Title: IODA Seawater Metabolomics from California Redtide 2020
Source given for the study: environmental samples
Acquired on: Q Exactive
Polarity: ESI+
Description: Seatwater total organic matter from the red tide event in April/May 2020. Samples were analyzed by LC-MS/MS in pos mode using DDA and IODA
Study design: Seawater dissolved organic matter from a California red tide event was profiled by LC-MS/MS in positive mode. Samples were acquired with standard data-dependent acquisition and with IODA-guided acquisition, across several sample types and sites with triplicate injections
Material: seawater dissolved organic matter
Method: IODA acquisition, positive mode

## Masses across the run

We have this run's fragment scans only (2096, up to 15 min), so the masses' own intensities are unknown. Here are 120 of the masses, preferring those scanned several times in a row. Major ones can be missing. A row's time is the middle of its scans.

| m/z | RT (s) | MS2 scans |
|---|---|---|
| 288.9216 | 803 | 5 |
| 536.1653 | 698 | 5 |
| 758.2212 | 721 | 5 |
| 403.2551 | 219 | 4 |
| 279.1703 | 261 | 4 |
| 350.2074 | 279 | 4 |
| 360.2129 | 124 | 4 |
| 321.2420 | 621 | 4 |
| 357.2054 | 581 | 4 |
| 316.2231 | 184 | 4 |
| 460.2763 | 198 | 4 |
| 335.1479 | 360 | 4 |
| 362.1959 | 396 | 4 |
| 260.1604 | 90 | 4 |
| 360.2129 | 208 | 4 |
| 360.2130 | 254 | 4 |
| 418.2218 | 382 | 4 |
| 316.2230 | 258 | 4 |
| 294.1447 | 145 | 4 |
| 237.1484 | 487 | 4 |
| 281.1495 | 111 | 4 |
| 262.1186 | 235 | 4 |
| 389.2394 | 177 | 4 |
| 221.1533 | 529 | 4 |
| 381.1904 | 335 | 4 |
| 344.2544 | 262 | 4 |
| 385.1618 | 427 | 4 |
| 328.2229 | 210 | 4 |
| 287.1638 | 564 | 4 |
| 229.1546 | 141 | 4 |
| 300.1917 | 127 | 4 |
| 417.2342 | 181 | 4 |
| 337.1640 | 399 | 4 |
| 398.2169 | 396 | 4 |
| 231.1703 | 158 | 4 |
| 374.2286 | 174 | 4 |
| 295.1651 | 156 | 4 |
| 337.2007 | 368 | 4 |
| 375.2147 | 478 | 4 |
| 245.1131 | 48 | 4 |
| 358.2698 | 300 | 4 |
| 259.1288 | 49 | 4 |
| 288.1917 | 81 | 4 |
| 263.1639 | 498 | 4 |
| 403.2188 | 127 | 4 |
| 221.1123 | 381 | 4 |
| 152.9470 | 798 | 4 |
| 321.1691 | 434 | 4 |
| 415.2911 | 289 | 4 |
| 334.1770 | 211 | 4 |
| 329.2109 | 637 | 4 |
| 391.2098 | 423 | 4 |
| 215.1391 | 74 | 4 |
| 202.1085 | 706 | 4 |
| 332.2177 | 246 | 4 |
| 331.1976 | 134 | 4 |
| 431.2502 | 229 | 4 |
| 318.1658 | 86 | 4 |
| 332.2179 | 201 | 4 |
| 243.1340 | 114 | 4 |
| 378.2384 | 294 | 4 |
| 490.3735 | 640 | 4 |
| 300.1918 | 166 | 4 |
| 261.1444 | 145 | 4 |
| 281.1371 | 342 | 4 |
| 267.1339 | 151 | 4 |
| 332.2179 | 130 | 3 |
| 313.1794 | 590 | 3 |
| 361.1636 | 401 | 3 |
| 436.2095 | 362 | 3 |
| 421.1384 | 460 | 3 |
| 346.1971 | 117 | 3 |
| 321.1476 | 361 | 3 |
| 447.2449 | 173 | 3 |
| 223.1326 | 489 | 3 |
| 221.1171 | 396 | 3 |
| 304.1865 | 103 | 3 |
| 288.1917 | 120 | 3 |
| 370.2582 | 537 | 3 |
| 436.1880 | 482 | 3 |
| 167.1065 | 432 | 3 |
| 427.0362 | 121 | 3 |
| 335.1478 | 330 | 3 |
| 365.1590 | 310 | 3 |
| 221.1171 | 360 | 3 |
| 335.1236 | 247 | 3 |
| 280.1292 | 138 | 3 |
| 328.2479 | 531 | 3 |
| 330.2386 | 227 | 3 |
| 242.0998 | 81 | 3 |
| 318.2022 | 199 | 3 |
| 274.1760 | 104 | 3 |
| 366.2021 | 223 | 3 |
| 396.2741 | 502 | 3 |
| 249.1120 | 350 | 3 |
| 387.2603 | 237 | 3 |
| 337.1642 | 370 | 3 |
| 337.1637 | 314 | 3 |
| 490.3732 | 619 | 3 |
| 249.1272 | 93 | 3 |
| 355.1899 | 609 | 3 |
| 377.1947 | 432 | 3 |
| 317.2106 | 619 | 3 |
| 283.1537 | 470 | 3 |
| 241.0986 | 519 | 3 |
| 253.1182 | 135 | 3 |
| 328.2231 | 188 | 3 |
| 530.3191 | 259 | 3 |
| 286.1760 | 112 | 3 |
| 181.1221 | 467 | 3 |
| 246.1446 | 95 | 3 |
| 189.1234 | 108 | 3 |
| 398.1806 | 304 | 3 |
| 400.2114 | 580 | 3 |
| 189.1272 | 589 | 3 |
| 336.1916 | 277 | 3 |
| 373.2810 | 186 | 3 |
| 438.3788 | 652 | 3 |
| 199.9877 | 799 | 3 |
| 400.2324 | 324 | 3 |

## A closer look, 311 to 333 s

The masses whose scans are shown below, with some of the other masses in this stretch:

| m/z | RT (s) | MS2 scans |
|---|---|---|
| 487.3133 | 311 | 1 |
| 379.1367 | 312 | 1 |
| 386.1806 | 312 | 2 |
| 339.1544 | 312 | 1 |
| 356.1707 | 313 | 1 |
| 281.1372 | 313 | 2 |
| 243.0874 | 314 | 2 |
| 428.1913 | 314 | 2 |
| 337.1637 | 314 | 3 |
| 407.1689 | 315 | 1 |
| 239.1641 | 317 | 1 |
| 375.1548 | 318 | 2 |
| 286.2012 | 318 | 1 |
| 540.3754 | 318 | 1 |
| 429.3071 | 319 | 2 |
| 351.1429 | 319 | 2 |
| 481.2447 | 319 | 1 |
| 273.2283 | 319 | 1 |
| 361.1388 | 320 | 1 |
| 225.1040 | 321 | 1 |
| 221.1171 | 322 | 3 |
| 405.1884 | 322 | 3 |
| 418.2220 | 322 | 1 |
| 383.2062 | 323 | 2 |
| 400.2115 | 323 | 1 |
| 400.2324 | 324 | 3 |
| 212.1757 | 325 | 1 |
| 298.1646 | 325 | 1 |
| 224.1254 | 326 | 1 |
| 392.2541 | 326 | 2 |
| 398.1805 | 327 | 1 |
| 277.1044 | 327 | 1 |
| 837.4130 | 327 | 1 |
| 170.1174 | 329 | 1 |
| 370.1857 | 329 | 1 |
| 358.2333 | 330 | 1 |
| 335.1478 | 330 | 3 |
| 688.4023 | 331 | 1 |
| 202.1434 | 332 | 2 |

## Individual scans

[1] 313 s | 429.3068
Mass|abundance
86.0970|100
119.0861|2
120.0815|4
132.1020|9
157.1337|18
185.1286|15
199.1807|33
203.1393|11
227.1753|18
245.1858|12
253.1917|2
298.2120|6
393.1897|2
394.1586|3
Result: Likely formula C21H40N4O5 ([M+H]+, ion C21H41N4O5+). Class: Polypeptides.
Annotated peaks: 86.0970 C5H12N+; 132.1020 C6H14NO2+; 157.1337 C8H17N2O+; 185.1286 C9H17N2O2+; 199.1807 C11H23N2O+; 203.1393 C9H19N2O3+; 227.1753 C12H23N2O2+; 245.1858 C12H25N2O3+; 298.2120 C15H28N3O3+

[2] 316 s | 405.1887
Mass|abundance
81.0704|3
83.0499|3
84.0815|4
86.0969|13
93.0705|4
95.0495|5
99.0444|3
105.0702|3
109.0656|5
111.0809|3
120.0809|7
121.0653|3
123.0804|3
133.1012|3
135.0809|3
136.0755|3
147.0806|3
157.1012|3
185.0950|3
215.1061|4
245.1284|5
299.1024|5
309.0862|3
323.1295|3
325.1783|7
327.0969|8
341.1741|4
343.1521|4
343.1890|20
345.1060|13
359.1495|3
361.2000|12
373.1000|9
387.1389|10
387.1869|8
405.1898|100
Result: Mass differences fit CO2 to 361.2000, CH2O2 + H2O to 341.1741. Fragments with one fitting formula: 157.1012 C12H13+, 135.0809 C9H11O+, 133.1012 C10H13+, 123.0804 C8H11O+, 121.0653 C8H9O+, 120.0809 C8H10N+, 111.0809 C7H11O+, 105.0702 C8H9+, 99.0444 C5H7O2+, 95.0495 C6H7O+, 93.0705 C7H9+, 86.0969 C5H12N+, 84.0815 C5H10N+, 83.0499 C5H7O+, 81.0704 C6H9+.

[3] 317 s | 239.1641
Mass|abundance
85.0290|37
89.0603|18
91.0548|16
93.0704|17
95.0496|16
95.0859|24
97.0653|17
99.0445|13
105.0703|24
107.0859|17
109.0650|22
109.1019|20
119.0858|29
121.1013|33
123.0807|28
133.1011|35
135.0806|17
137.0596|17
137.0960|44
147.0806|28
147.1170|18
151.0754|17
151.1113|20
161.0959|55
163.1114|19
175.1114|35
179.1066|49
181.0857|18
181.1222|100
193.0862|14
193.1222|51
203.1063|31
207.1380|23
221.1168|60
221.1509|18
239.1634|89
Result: Ion formula C14H23O3+; adduct and structure open.
Annotated peaks: 85.0290 C4H5O2+; 91.0548 C7H7+; 93.0704 C7H9+; 95.0496 C6H7O+; 95.0859 C7H11+; 97.0653 C6H9O+; 99.0445 C5H7O2+; 105.0703 C8H9+; 107.0859 C8H11+; 109.0650 C7H9O+; 109.1019 C8H13+; 119.0858 C9H11+; 121.1013 C9H13+; 123.0807 C8H11O+; 133.1011 C10H13+; 135.0806 C9H11O+; 137.0596 C8H9O2+; 137.0960 C9H13O+; 147.1170 C11H15+ loss of C3H8O3; 151.0754 C9H11O2+ loss of C5H12O; 151.1113 C10H15O+ loss of C4H8O2; 161.0959 C11H13O+; 163.1114 C11H15O+ loss of C3H8O2; 175.1114 C12H15O+; 179.1066 C11H15O2+ loss of C3H8O; 181.0857 C10H13O3+ loss of C4H10; 181.1222 C11H17O2+ loss of C3H6O; 193.1222 C12H17O2+ loss of C2H6O; 207.1380 C13H19O2+ loss of CH4O; 239.1634 precursor

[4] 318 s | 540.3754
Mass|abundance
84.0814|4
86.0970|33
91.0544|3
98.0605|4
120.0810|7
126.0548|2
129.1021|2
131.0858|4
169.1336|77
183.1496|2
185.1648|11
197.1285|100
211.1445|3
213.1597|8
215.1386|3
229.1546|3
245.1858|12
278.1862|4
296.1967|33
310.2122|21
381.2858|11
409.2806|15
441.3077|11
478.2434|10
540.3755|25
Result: Likely formula C27H49N5O6 ([M+H]+, ion C27H50N5O6+). Class: Polypeptides.
Annotated peaks: 86.0970 C5H12N+; 120.0810 C8H10N+; 169.1336 C9H17N2O+; 185.1648 C10H21N2O+; 197.1285 C10H17N2O2+; 213.1597 C11H21N2O2+; 245.1858 C12H25N2O3+; 296.1967 C15H26N3O3+; 310.2122 C16H28N3O3+; 381.2858 C20H37N4O3+; 409.2806 C21H37N4O4+; 441.3077 C22H41N4O5+ loss of C5H9NO; 540.3755 precursor

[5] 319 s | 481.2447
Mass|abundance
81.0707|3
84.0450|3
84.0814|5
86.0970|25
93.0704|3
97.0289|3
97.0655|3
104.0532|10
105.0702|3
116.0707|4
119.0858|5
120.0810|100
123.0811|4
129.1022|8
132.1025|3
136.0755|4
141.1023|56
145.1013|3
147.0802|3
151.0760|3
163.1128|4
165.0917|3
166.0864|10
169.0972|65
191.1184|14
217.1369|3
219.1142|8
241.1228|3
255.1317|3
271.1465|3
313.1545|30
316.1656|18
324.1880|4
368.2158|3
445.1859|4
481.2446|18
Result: Likely formula C26H32N4O5 ([M+H]+, ion C26H33N4O5+). Class: Polypeptides.
Annotated peaks: 84.0814 C5H10N+; 86.0970 C5H12N+; 119.0858 C9H11+; 120.0810 C8H10N+; 129.1022 C6H13N2O+; 141.1023 C7H13N2O+; 166.0864 C9H12NO2+; 169.0972 C8H13N2O2+; 191.1184 C11H15N2O+; 313.1545 C18H21N2O3+; 316.1656 C17H22N3O3+; 481.2446 precursor
Possible structures for C26H32N4O5 [M+H]+ (probability): CC(NC(=O)C1CCCN1)C(=O)NC(Cc1ccccc1)C(=O)NC(Cc1ccccc1)C(=O)O (in silico), p=22%; something else, p=78%

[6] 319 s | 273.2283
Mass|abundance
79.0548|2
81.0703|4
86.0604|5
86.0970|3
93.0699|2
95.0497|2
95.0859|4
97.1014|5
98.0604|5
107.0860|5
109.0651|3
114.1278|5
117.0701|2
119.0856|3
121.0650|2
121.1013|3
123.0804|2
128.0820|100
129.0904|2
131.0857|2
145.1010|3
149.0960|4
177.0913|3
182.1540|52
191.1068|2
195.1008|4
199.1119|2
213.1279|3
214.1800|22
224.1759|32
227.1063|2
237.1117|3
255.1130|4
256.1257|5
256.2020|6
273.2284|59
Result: Likely formula C13H28N4O2 ([M+H]+, ion C13H29N4O2+).
Annotated peaks: 86.0604 C4H8NO+; 97.1014 C7H13+; 98.0604 C5H8NO+; 107.0860 C8H11+; 114.1278 C7H16N+; 128.0820 C5H10N3O+; 182.1540 C11H20NO+ loss of C2H9N3O; 214.1800 C12H24NO2+ loss of CH5N3; 224.1759 C12H22N3O+; 256.2020 C13H26N3O2+ loss of NH3; 273.2284 precursor
Possible structures for C13H28N4O2 [M+H]+ (probability): 3-carbamimidamido-N-(2-methoxyheptyl)-2-methylpropanamide, CCCCCC(CNC(=O)C(C)CNC(=N)N)OC, p=21%; CCCCCC(CNC(=O)C(C)CNC=NN)OC, p=17%; something else, p=62%

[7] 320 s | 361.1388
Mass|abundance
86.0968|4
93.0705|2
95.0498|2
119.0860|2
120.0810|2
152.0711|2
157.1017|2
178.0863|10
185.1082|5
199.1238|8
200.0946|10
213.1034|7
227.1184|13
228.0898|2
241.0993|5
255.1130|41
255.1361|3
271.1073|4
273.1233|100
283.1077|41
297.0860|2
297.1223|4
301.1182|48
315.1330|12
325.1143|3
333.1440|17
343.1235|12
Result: Likely formula C18H20N2O6 ([M+H]+, ion C18H21N2O6+).
Annotated peaks: 86.0968 C5H12N+; 178.0863 C10H12NO2+; 185.1082 C12H13N2+; 199.1238 C13H15N2+; 213.1034 C13H13N2O+; 227.1184 C14H15N2O+; 255.1130 C15H15N2O2+; 273.1233 C15H17N2O3+ loss of C3H4O3; 283.1077 C16H15N2O3+ loss of C2H6O3; 301.1182 C16H17N2O4+ loss of C2H4O2; 315.1330 C17H19N2O4+ loss of CH2O2; 333.1440 C17H21N2O5+ loss of CO
Possible structures for C18H20N2O6 [M+H]+ (probability): CC1=C(CCC(=O)O)C(=Cc2[nH]c(C=O)c(C)c2CCC(=O)O)NC1=O (in silico), p=9%; Cc1c(-c2[nH]c(C=O)c(CCC(=O)O)c2C)[nH]c(C=O)c1CCC(=O)O (in silico), p=3%; Cc1c(C=O)[nH]c(-c2[nH]c(C=O)c(C)c2CCC(=O)O)c1CCC(=O)O (in silico), p=3%; something else, p=85%

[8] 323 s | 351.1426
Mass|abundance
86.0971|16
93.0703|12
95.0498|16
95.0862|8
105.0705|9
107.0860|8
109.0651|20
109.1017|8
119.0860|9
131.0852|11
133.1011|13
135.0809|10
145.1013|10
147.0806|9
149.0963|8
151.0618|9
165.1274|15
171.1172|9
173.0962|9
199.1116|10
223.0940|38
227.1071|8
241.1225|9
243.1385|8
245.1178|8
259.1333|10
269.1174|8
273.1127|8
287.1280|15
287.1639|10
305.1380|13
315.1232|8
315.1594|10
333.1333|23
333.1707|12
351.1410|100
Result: Mass differences fit H2O to 333.1333, 2 H2O to 315.1232, CH2O2 to 305.1380, CH2O2 + H2O to 287.1280. Fragments with one fitting formula: 171.1172 C13H15+, 165.1274 C11H17O+, 151.0618 C6H7N4O+, 149.0963 C10H13O+, 145.1013 C11H13+, 135.0809 C9H11O+, 133.1011 C10H13+, 131.0852 C10H11+, 119.0860 C9H11+, 109.1017 C8H13+, 109.0651 C7H9O+, 107.0860 C8H11+, 105.0705 C8H9+, 95.0862 C7H11+, 95.0498 C6H7O+, 93.0703 C7H9+, 86.0971 C5H12N+.

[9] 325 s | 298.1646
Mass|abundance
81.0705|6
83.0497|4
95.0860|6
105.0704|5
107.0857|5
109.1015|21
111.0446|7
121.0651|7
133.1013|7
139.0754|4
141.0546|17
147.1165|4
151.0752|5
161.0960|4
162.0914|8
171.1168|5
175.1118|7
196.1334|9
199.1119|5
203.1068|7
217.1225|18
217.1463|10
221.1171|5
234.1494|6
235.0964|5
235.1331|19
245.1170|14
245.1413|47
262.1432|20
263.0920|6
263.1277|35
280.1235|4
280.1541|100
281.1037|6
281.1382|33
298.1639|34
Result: Ion formula C15H24NO5+; adduct and structure open.
Annotated peaks: 81.0705 C6H9+; 83.0497 C5H7O+; 95.0860 C7H11+; 105.0704 C8H9+; 107.0857 C8H11+; 109.1015 C8H13+; 111.0446 C6H7O2+; 121.0651 C8H9O+; 133.1013 C10H13+; 139.0754 C8H11O2+; 141.0546 C7H9O3+; 147.1165 C11H15+; 151.0752 C9H11O2+; 161.0960 C11H13O+; 162.0914 C10H12NO+; 171.1168 C13H15+; 175.1118 C12H15O+; 196.1334 C11H18NO2+; 199.1119 C14H15O+; 203.1068 C13H15O2+; 217.1225 C14H17O2+; 217.1463 C14H19NO+•; 221.1171 C13H17O3+ loss of C2H7NO2; 234.1494 C14H20NO2+ loss of CH2O2 + H2O; 235.0964 C13H15O4+; 235.1331 C14H19O3+ loss of CH5NO2; 245.1170 C15H17O3+ loss of 2 H2O + NH3; 245.1413 C15H19NO2+•; 262.1432 C15H20NO3+ loss of 2 H2O; 263.1277 C15H19O4+ loss of H2O + NH3; 280.1541 C15H22NO4+ loss of H2O; 281.1382 C15H21O5+ loss of NH3; 298.1639 precursor

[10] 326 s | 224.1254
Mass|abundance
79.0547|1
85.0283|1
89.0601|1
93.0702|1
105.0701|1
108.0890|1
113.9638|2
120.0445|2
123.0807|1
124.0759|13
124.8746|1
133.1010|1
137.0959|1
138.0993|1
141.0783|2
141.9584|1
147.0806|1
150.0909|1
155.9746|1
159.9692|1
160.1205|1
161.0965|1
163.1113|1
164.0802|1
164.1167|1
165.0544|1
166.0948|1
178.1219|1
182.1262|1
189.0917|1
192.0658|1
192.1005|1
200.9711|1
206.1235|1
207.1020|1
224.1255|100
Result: Likely formula C10H19NO3 ([M+Na]+, ion C10H19NNaO3+). Class: Fatty Acyls. Another ion of the same compound would help confirm this.
Annotated peaks: 79.0547 C6H7+; 85.0283 C4H5O2+; 89.0601 C4H9O2+; 93.0702 C7H9+; 105.0701 C8H9+; 123.0807 C8H11O+; 124.0759 C7H10NO+; 133.1010 C10H13+; 147.0806 C10H11O+; 150.0909 C9H12NO+; 192.1005 C9H15NNaO2+ loss of CH4O; 224.1255 precursor

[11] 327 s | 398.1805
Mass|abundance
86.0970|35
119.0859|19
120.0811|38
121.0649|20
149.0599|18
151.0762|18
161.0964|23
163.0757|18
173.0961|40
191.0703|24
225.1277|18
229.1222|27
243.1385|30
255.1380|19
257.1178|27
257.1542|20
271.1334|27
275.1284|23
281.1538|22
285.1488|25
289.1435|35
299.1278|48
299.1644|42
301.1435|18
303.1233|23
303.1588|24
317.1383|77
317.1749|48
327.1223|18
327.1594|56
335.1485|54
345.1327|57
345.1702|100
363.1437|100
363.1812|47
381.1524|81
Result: Ion formula C19H28NO8+; adduct and structure open.
Annotated peaks: 119.0859 C9H11+; 121.0649 C8H9O+; 149.0599 C9H9O2+; 151.0762 C9H11O2+; 161.0964 C11H13O+; 163.0757 C10H11O2+; 173.0961 C12H13O+; 191.0703 C11H11O3+; 225.1277 C16H17O+; 229.1222 C15H17O2+; 243.1385 C16H19O2+; 255.1380 C17H19O2+; 257.1178 C16H17O3+; 257.1542 C17H21O2+; 271.1334 C17H19O3+; 275.1284 C16H19O4+; 285.1488 C18H21O3+; 289.1435 C17H21O4+; 299.1278 C18H19O4+; 301.1435 C18H21O4+; 303.1233 C17H19O5+; 303.1588 C18H23O4+ loss of CH5NO4; 317.1383 C18H21O5+; 327.1223 C19H19O5+; 335.1485 C18H23O6+ loss of CH5NO2; 345.1327 C19H21O6+ loss of 2 H2O + NH3; 363.1437 C19H23O7+ loss of H2O + NH3

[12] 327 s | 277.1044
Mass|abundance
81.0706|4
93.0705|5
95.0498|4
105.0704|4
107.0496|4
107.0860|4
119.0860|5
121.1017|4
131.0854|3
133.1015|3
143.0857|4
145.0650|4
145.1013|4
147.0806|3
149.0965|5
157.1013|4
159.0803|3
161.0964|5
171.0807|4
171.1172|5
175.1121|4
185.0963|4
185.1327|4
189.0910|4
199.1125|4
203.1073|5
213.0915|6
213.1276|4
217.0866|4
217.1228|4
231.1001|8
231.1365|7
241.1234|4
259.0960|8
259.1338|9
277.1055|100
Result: Tentative composition C13H18NaO5+.
Annotated peaks: 81.0706 C6H9+; 93.0705 C7H9+; 95.0498 C6H7O+; 105.0704 C8H9+; 107.0496 C7H7O+; 107.0860 C8H11+; 119.0860 C9H11+; 121.1017 C9H13+; 131.0854 C10H11+; 133.1015 C10H13+; 143.0857 C11H11+; 145.0650 C10H9O+; 145.1013 C11H13+; 147.0806 C10H11O+; 149.0965 C10H13O+; 157.1013 C12H13+; 159.0803 C11H11O+; 161.0964 C11H13O+; 171.0807 C12H11O+; 175.1121 C12H15O+; 185.0963 C13H13O+; 189.0910 C12H13O2+; 203.1073 C13H15O2+; 217.0866 C13H13O3+; 231.1001 C12H16NaO3+ loss of CH2O2; 277.1055 precursor

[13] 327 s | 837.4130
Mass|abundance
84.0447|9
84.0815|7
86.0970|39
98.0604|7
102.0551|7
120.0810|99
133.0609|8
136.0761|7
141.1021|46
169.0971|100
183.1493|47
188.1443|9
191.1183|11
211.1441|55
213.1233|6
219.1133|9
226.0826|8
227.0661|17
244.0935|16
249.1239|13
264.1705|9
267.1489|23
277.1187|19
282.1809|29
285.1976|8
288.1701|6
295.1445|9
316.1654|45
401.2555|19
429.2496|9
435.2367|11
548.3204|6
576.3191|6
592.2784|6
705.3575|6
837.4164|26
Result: Likely formula C41H56N8O11 ([M+H]+, ion C41H57N8O11+).
Annotated peaks: 84.0447 C4H6NO+; 84.0815 C5H10N+; 86.0970 C5H12N+; 98.0604 C5H8NO+; 102.0551 C4H8NO2+; 120.0810 C8H10N+; 133.0609 C4H9N2O3+; 136.0761 C8H10NO+; 141.1021 C7H13N2O+; 169.0971 C8H13N2O2+; 183.1493 C10H19N2O+; 188.1443 C13H18N+; 191.1183 C11H15N2O+; 211.1441 C11H19N2O2+; 213.1233 C10H17N2O3+; 219.1133 C12H15N2O2+; 226.0826 C9H12N3O4+; 227.0661 C9H11N2O5+; 249.1239 C13H17N2O3+; 264.1705 C14H22N3O2+; 267.1489 C17H19N2O+; 282.1809 C14H24N3O3+; 285.1976 C18H25N2O+; 288.1701 C16H22N3O2+; 295.1445 C18H19N2O2+; 316.1654 C17H22N3O3+; 705.3575 C32H49N8O10+; 837.4164 precursor

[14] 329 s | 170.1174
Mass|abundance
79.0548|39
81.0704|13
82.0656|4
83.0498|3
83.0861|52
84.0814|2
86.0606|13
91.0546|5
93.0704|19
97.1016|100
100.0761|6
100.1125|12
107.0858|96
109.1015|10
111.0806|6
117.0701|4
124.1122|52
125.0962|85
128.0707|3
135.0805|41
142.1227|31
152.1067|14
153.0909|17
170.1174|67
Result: Ion formula C9H16NO2+; adduct and structure open. Possibly formed in the source.
Annotated peaks: 79.0548 C6H7+ loss of C3H9NO2; 81.0704 C6H9+ loss of C3H7NO2; 83.0861 C6H11+ loss of C3H5NO2; 86.0606 C4H8NO+ loss of C5H8O; 91.0546 C7H7+; 93.0704 C7H9+ loss of C2H7NO2; 97.1016 C7H13+ loss of C2H3NO2; 100.0761 C5H10NO+ loss of C4H6O; 100.1125 C6H14N+ loss of C3H2O2; 107.0858 C8H11+ loss of CH5NO2; 109.1015 C8H13+ loss of CH3NO2; 111.0806 C7H11O+ loss of C2H5NO; 117.0701 C9H9+ loss of 2 H2O + NH3; 124.1122 C8H14N+ loss of CH2O2; 125.0962 C8H13O+ loss of CH3NO; 135.0805 C9H11O+ loss of H2O + NH3; 142.1227 C8H16NO+ loss of CO; 152.1067 C9H14NO+ loss of H2O; 153.0909 C9H13O2+ loss of NH3; 170.1174 precursor

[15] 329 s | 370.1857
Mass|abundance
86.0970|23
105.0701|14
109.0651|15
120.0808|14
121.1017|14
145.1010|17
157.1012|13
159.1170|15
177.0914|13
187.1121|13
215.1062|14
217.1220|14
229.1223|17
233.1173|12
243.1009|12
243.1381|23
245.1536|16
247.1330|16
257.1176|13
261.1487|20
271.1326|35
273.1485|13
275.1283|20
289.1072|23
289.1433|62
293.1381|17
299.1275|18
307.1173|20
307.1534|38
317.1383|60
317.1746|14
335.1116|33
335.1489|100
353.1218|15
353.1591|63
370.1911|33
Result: Ion formula C18H28NO7+; adduct and structure open.
Annotated peaks: 105.0701 C8H9+; 109.0651 C7H9O+; 121.1017 C9H13+; 145.1010 C11H13+; 157.1012 C12H13+; 159.1170 C12H15+; 177.0914 C11H13O2+; 187.1121 C13H15O+; 217.1220 C14H17O2+; 229.1223 C15H17O2+; 233.1173 C14H17O3+; 243.1009 C15H15O3+; 243.1381 C16H19O2+; 245.1536 C16H21O2+; 247.1330 C15H19O3+; 257.1176 C16H17O3+; 261.1487 C16H21O3+; 271.1326 C17H19O3+; 273.1485 C17H21O3+; 275.1283 C16H19O4+; 289.1072 C16H17O5+; 289.1433 C17H21O4+; 293.1381 C16H21O5+ loss of C2H7NO2; 299.1275 C18H19O4+; 307.1173 C16H19O6+; 307.1534 C17H23O5+ loss of CH5NO2; 317.1383 C18H21O5+ loss of 2 H2O + NH3; 335.1489 C18H23O6+ loss of H2O + NH3; 353.1591 C18H25O7+ loss of NH3

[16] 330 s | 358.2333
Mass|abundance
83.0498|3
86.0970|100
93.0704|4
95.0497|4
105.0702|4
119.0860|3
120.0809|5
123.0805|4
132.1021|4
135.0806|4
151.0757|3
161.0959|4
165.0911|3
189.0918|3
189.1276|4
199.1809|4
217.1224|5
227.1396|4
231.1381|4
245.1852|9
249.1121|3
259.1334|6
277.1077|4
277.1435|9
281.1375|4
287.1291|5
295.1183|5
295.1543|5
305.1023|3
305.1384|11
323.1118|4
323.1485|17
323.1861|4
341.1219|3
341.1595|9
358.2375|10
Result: Tentative composition C17H32N3O5+.
Annotated peaks: 86.0970 C5H12N+; 93.0704 C7H9+; 95.0497 C6H7O+; 105.0702 C8H9+; 120.0809 C8H10N+; 217.1224 C14H17O2+; 227.1396 C11H19N2O3+; 245.1852 C12H25N2O3+; 358.2375 precursor

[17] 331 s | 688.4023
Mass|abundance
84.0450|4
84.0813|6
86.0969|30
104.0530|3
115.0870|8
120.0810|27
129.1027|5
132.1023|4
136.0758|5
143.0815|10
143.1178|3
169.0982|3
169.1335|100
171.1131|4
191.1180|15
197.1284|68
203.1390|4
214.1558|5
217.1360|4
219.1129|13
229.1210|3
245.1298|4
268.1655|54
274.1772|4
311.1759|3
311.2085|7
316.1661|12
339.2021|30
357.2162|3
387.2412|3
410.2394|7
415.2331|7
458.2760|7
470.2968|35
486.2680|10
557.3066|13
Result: Likely formula C34H53N7O8 ([M+H]+, ion C34H54N7O8+). Class: Polypeptides.
Annotated peaks: 84.0813 C5H10N+; 86.0969 C5H12N+; 115.0870 C5H11N2O+; 120.0810 C8H10N+; 129.1027 C6H13N2O+; 136.0758 C8H10NO+; 143.0815 C6H11N2O2+; 169.1335 C9H17N2O+; 191.1180 C11H15N2O+; 197.1284 C10H17N2O2+; 203.1390 C9H19N2O3+; 214.1558 C10H20N3O2+; 219.1129 C12H15N2O2+; 268.1655 C13H22N3O3+; 311.2085 C15H27N4O3+; 316.1661 C17H22N3O3+; 410.2394 C19H32N5O5+; 470.2968 C22H40N5O6+; 486.2680 C20H36N7O7+; 557.3066 C28H41N6O6+

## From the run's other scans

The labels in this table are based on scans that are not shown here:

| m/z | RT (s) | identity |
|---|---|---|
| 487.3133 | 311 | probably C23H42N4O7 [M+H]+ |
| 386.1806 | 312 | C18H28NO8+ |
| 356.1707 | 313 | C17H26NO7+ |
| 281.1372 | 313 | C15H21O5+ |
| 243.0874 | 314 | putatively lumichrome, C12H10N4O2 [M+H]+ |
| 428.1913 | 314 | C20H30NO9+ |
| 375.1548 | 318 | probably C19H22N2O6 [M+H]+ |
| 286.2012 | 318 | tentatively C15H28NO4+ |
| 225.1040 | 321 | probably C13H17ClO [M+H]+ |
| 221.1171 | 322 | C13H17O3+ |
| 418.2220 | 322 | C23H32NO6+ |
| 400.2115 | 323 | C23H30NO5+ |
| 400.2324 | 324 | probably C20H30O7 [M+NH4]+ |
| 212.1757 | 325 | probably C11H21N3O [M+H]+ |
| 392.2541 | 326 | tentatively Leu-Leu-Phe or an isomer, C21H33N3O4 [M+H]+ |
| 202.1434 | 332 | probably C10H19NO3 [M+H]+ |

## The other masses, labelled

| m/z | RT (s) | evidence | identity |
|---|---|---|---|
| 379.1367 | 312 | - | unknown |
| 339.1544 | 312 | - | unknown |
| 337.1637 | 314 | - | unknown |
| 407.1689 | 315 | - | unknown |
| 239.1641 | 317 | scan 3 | C14H23O3+ |
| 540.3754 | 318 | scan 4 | probably C27H49N5O6 [M+H]+ |
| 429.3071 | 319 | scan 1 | probably C21H40N4O5 [M+H]+ |
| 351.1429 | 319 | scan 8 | unknown |
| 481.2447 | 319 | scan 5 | probably C26H32N4O5 [M+H]+ |
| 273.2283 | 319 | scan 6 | probably C13H28N4O2 [M+H]+ |
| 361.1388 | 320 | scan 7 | probably C18H20N2O6 [M+H]+ |
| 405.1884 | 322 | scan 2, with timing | probably [M+Na]+ of the molecule that gives 400.2324 (C20H30O7) |
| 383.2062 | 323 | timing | probably [M+H]+ of the molecule that gives 400.2324 (C20H30O7) |
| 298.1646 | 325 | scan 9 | C15H24NO5+ |
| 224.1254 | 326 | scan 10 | probably C10H19NO3 [M+Na]+ |
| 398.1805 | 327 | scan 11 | C19H28NO8+ |
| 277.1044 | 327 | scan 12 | tentatively C13H18NaO5+ |
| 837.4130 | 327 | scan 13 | probably C41H56N8O11 [M+H]+ |
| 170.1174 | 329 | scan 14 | C9H16NO2+ |
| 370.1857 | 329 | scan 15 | C18H28NO7+ |
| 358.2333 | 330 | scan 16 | tentatively C17H32N3O5+ |
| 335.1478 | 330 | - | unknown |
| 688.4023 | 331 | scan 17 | probably C34H53N7O8 [M+H]+ |

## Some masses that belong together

- At 324 s, 3 masses probably come from one molecule, C20H30O7: 400.2324 [M+NH4]+, 383.2062 [M+H]+ and 405.1884 [M+Na]+.